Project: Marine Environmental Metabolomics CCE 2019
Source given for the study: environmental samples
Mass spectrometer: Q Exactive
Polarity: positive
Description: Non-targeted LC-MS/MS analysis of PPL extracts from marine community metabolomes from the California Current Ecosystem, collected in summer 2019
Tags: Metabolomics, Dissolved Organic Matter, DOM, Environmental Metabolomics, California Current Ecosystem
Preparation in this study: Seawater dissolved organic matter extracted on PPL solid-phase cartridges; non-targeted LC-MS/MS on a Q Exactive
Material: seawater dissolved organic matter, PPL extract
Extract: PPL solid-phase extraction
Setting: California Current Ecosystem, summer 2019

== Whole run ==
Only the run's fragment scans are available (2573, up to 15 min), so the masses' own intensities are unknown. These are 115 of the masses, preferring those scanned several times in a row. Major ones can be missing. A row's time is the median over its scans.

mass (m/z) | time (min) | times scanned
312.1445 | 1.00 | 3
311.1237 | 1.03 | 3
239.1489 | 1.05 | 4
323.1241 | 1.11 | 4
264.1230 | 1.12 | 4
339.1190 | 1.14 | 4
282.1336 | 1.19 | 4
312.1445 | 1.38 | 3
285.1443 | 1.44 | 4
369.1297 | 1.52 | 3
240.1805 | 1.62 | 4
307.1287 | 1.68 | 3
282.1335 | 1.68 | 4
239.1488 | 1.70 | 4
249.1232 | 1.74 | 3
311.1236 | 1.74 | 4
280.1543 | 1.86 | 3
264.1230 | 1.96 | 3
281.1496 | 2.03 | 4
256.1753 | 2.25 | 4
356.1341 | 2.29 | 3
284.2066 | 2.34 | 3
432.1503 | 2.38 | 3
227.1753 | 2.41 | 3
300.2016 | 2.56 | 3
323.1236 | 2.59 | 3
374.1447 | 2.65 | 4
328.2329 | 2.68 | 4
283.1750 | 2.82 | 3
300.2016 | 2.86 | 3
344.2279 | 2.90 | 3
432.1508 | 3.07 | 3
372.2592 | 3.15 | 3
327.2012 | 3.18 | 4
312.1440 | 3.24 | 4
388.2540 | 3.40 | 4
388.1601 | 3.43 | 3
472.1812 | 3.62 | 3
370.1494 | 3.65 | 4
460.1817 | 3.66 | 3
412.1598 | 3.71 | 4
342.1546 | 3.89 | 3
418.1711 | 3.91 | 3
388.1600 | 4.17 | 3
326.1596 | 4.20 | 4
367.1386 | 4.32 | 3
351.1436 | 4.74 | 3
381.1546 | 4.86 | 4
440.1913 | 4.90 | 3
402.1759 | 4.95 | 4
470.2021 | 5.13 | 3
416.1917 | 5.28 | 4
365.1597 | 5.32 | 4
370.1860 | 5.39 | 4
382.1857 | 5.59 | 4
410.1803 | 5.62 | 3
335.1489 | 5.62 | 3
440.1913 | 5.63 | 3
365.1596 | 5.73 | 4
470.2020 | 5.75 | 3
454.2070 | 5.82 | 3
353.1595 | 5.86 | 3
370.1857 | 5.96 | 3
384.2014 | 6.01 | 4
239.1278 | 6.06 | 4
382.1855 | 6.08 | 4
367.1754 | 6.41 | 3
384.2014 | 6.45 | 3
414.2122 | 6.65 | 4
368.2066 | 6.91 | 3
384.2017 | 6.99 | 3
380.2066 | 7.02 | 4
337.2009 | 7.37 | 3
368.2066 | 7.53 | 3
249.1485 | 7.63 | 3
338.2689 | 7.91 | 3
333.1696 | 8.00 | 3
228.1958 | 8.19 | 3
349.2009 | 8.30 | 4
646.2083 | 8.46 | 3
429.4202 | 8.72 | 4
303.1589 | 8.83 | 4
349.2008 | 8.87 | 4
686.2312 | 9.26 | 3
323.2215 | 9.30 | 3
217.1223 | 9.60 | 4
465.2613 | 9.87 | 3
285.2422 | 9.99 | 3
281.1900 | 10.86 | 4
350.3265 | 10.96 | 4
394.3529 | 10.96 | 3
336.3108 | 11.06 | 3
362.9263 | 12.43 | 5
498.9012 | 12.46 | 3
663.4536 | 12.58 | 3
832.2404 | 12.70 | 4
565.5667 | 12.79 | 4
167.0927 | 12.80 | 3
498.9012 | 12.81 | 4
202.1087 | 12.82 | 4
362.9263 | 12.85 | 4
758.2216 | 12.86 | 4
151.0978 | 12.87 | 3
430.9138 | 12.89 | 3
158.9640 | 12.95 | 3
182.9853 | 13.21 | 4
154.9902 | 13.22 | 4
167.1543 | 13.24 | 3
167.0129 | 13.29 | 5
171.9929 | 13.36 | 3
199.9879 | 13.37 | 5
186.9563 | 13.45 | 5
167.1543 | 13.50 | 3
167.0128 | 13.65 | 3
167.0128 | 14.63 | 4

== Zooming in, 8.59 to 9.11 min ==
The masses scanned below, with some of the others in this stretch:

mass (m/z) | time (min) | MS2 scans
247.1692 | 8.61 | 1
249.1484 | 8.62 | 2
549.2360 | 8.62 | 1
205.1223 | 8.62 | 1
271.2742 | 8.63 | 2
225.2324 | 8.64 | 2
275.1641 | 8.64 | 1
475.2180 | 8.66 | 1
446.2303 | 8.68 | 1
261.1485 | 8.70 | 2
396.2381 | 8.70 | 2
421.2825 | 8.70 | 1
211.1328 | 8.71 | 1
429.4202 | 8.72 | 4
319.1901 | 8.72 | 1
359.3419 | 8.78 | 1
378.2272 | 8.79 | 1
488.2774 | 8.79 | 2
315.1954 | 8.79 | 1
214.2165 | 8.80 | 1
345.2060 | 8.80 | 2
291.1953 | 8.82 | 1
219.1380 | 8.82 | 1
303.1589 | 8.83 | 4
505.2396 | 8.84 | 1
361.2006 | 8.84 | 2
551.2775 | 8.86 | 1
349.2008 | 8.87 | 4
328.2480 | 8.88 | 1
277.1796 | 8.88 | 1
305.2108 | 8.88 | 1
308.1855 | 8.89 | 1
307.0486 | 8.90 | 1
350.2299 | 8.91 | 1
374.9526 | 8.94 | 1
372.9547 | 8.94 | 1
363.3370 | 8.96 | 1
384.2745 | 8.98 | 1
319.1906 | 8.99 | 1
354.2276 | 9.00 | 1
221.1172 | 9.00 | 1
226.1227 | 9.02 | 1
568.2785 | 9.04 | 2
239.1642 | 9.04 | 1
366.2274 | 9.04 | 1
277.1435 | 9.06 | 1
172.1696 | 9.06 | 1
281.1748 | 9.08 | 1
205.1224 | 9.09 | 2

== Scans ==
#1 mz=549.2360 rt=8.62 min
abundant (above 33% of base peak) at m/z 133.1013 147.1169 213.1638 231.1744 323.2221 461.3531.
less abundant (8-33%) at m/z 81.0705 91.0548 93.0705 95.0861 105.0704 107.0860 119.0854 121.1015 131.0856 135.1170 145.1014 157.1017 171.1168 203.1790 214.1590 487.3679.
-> A weak lead: SQMG 16:4, C25H40O11S, [M+H]+. (p = 0.66)

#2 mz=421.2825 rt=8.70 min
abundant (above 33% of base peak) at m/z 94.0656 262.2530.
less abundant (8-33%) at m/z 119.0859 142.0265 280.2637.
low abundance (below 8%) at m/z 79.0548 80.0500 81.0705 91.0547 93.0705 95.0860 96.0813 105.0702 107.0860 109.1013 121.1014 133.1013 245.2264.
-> Assigned product ions: 262.2530 C18H32N+, 94.0656 C6H8N+. Likely formula C20H41N2O5P ([M+H]+, ion C20H42N2O5P+). (p = 0.97).
Chance of each structure for C20H41N2O5P [M+H]+:
- CCCCCCCCCC=CCCC=CC(O)C(N)COP(=O)(O)OCCN (in silico): 16%
- not listed: 84%

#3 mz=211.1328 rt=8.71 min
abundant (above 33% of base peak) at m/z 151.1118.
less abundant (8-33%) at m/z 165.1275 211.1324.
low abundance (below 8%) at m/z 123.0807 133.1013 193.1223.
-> Likely formula C12H18O3 ([M+H]+, ion C12H19O3+). (p = 0.92).
Chance of each structure for C12H18O3 [M+H]+:
- Jasmonic acid, CCC=CCC1C(=O)CCC1CC(=O)O: 21%
- CCCc1oc(CCC(=O)O)c(C)c1C (in silico): 9%
- not listed: 70%

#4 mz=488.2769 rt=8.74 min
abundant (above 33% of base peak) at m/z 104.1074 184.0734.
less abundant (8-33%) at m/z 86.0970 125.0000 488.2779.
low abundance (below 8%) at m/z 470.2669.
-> Level 3: LPC 16:4 | C24H42NO7P | [M+H]+. Double-bond position and branching are not determined.

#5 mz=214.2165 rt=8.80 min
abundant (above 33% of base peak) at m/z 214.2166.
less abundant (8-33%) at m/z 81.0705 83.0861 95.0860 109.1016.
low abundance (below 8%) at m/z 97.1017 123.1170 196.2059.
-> Likely formula C13H27NO ([M+H]+, ion C13H28NO+). (p = 0.98).
Chance of each structure for C13H27NO [M+H]+:
- 2-aminotridec-4-en-1-ol, CCCCCCCCC=CCC(N)CO: 23%
- 13-aminotridecan-2-one, CC(=O)CCCCCCCCCCCN: 13%
- 11-(oxiran-2-yl)undecan-1-amine, NCCCCCCCCCCCC1CO1: 8%
- not listed: 56%

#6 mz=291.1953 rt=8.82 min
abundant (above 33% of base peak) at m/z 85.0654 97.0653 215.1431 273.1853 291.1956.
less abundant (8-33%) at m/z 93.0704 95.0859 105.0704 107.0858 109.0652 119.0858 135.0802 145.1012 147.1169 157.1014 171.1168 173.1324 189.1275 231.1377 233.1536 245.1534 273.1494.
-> Assigned ions: 273.1853 C18H25O2+, 215.1431 C15H19O+, 97.0653 C6H9O+. Likely formula C18H26O3 ([M+H]+, ion C18H27O3+). (p = 0.87)

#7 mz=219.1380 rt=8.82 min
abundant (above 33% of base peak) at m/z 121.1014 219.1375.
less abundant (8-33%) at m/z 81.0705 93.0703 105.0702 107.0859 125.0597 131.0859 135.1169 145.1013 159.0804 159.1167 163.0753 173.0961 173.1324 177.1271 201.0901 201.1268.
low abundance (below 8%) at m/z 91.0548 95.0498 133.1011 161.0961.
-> Assigned ions: 159.1167 C12H15+, 121.1014 C9H13+. The ion is C14H19O2+. (p = 1.00)

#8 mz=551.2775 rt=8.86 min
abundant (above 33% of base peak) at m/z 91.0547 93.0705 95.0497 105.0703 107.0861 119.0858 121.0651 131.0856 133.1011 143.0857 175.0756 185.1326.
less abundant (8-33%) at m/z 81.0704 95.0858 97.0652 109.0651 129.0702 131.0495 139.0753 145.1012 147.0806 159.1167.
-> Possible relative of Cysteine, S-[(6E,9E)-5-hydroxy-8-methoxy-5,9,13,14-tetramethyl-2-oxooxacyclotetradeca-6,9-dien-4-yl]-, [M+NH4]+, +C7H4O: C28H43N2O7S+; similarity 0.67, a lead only. By mass alone: 121.0651 C8H9O+, 107.0861 C8H11+, 105.0703 C8H9+, 95.0497 C6H7O+, 93.0705 C7H9+.

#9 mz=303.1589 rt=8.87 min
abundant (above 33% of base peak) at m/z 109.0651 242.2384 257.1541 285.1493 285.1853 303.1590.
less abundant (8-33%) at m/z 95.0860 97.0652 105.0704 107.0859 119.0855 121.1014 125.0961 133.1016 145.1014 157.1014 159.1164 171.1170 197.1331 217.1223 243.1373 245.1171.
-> The ion is C18H23O4+. (p = 1.00)

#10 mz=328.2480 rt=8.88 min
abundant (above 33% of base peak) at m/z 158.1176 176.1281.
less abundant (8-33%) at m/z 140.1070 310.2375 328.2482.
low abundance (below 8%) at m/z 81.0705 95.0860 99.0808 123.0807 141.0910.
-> Level 3: C18H33NO4 | [M+H]+ | CC(C)CC1NC(=O)CCCCCCCC(C)OC(=O)CC1O or isomer

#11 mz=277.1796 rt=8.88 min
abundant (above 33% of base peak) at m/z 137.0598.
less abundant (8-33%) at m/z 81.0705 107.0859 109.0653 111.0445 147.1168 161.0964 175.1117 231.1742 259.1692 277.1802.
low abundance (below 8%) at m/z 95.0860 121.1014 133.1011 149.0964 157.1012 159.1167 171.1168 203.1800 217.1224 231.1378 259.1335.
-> The ion is C17H25O3+. (p = 1.00)

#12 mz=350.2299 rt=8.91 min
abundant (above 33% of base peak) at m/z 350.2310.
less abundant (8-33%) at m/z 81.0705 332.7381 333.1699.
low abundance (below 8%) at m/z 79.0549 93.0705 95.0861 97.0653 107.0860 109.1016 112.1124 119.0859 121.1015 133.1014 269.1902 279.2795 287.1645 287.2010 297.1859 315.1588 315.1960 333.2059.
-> Appears at about the same time as scan 10, and together they fit one molecule, C18H33NO4, as [M+H]+ there and [M+Na]+ here. That would make the ion C18H33NNaO4+.

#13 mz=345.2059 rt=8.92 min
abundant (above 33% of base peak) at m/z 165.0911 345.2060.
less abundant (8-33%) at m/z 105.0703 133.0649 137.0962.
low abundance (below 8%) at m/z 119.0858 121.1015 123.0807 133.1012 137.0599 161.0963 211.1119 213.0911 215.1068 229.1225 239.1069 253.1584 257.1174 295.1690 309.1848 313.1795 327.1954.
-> The ion is C21H29O4+. (p = 1.00)

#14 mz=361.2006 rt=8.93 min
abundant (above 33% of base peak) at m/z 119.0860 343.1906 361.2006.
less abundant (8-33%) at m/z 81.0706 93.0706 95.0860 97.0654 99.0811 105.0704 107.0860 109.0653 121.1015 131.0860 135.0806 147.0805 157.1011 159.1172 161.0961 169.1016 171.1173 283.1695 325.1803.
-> Fragment formulas: 343.1906 C21H27O4+, 119.0860 C9H11+, 105.0704 C8H9+, 81.0706 C6H9+. The ion is C21H29O5+. (p = 1.00)

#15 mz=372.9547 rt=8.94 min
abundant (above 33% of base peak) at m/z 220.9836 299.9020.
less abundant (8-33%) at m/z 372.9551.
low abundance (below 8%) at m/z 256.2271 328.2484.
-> Likely formula C13H14Br2N2O ([M+H]+, ion C13H15Br2N2O+). (p = 0.96)

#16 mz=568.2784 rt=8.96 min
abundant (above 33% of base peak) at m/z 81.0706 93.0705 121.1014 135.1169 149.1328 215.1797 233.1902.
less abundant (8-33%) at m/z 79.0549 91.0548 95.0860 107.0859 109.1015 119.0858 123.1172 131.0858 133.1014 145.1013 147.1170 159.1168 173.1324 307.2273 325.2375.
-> A weak lead: SQMG 16:3, C25H42O11S, [M+NH4]+. (p = 0.73)

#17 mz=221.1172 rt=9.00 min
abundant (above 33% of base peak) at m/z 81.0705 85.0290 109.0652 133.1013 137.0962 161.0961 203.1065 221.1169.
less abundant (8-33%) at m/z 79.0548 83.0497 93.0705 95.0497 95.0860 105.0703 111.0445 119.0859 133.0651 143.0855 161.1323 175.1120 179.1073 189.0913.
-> The ion is C13H17O3+. (p = 1.00)

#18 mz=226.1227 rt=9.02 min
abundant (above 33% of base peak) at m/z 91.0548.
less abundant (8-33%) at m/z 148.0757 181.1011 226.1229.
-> The ion is C15H16NO+. (p = 1.00)

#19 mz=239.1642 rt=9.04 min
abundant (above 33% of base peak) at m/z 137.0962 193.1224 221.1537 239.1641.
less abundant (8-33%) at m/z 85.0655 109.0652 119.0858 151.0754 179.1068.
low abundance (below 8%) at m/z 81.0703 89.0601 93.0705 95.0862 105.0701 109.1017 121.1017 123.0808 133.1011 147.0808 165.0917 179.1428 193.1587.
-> Fragments: 221.1537 C14H21O2+, 193.1224 C12H17O2+, 137.0962 C9H13O+. Likely formula C14H22O3 ([M+H]+, ion C14H23O3+). (p = 0.97)

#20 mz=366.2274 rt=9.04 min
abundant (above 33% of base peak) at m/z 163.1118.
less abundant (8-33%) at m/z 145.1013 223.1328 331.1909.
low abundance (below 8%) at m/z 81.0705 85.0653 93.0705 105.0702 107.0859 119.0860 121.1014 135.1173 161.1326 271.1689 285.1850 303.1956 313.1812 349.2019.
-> Assigned product ions: 223.1328 C13H19O3+, 163.1118 C11H15O+. The ion is C20H32NO5+. (p = 1.00)

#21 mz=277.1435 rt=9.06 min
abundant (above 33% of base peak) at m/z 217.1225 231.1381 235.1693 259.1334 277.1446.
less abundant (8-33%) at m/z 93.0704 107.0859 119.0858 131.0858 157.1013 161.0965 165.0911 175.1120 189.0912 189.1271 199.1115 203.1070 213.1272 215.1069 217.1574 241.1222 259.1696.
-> The ion is C16H21O4+. (p = 1.00)

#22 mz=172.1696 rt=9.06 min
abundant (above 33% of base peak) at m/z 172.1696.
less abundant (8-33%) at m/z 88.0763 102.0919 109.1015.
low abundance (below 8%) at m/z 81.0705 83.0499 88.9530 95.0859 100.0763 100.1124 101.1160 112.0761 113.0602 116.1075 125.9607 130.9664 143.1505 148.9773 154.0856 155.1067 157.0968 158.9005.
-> Assigned product ions: 102.0919 C5H12NO+, 88.0763 C4H10NO+. Likely formula C10H21NO ([M+H]+, ion C10H22NO+). (p = 0.94).
Chance of each structure for C10H21NO [M+H]+:
- Decanamide, CCCCCCCCCC(N)=O: 12%
- N,N-Dimethyloctanamide, CCCCCCCC(=O)N(C)C: 7%
- not listed: 81%

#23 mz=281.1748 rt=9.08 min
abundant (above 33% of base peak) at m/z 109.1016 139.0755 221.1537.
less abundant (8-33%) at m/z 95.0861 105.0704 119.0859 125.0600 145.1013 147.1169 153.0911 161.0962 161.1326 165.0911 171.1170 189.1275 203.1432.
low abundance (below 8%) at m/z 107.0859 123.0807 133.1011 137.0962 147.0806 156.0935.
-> Peaks explained: 221.1537 C14H21O2+, 139.0755 C8H11O2+. Likely formula C16H24O4 ([M+H]+, ion C16H25O4+). (p = 0.96)

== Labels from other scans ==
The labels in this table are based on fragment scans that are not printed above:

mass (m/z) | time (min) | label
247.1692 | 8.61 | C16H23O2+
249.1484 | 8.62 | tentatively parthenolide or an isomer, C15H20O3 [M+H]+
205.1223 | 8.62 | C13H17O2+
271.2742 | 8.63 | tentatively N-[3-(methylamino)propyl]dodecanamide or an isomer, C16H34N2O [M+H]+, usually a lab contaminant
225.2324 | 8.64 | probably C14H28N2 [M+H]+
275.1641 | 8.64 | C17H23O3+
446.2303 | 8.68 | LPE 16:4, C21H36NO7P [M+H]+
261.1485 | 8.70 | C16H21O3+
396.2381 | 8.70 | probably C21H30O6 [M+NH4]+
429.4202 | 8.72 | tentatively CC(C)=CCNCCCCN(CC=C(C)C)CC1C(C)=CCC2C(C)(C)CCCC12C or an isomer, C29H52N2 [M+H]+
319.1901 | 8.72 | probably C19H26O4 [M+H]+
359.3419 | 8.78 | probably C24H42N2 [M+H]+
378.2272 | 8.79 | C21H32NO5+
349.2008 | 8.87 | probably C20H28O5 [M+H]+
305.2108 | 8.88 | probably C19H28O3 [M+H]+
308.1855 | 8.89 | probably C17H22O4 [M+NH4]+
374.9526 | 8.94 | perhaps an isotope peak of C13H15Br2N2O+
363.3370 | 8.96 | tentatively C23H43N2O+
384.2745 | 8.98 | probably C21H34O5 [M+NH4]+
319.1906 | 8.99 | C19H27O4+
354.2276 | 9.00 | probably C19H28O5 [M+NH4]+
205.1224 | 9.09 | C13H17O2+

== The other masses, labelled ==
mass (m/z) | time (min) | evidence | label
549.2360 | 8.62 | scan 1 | tentatively SQMG 16:4, C25H40O11S [M+H]+
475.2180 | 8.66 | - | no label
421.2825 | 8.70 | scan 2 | probably C20H41N2O5P [M+H]+
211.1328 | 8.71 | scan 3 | probably C12H18O3 [M+H]+
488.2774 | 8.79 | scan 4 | LPC 16:4, C24H42NO7P [M+H]+
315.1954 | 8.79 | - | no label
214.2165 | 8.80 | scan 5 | probably C13H27NO [M+H]+
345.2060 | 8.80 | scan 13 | C21H29O4+
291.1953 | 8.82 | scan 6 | probably C18H26O3 [M+H]+
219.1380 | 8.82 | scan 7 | C14H19O2+
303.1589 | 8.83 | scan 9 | C18H23O4+
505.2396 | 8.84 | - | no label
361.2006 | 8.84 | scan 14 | C21H29O5+
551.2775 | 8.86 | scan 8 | no label
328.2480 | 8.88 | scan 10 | tentatively CC(C)CC1NC(=O)CCCCCCCC(C)OC(=O)CC1O or an isomer, C18H33NO4 [M+H]+
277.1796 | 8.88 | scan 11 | C17H25O3+
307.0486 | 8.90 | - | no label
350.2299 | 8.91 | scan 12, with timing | probably [M+Na]+ of the molecule that gives 328.2480 (tentatively CC(C)CC1NC(=O)CCCCCCCC(C)OC(=O)CC1O or an isomer)
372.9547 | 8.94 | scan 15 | probably C13H14Br2N2O [M+H]+
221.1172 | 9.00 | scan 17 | C13H17O3+
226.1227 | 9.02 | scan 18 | C15H16NO+
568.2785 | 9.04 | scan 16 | tentatively SQMG 16:3, C25H42O11S [M+NH4]+
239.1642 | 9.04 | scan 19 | probably C14H22O3 [M+H]+
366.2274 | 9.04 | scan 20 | C20H32NO5+
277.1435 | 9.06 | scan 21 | C16H21O4+
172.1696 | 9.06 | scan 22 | probably C10H21NO [M+H]+
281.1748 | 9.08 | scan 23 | probably C16H24O4 [M+H]+

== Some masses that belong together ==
- At 8.88 min, 2 masses probably come from one molecule, tentatively CC(C)CC1NC(=O)CCCCCCCC(C)OC(=O)CC1O or an isomer (C18H33NO4): 328.2480 [M+H]+ and 350.2299 [M+Na]+.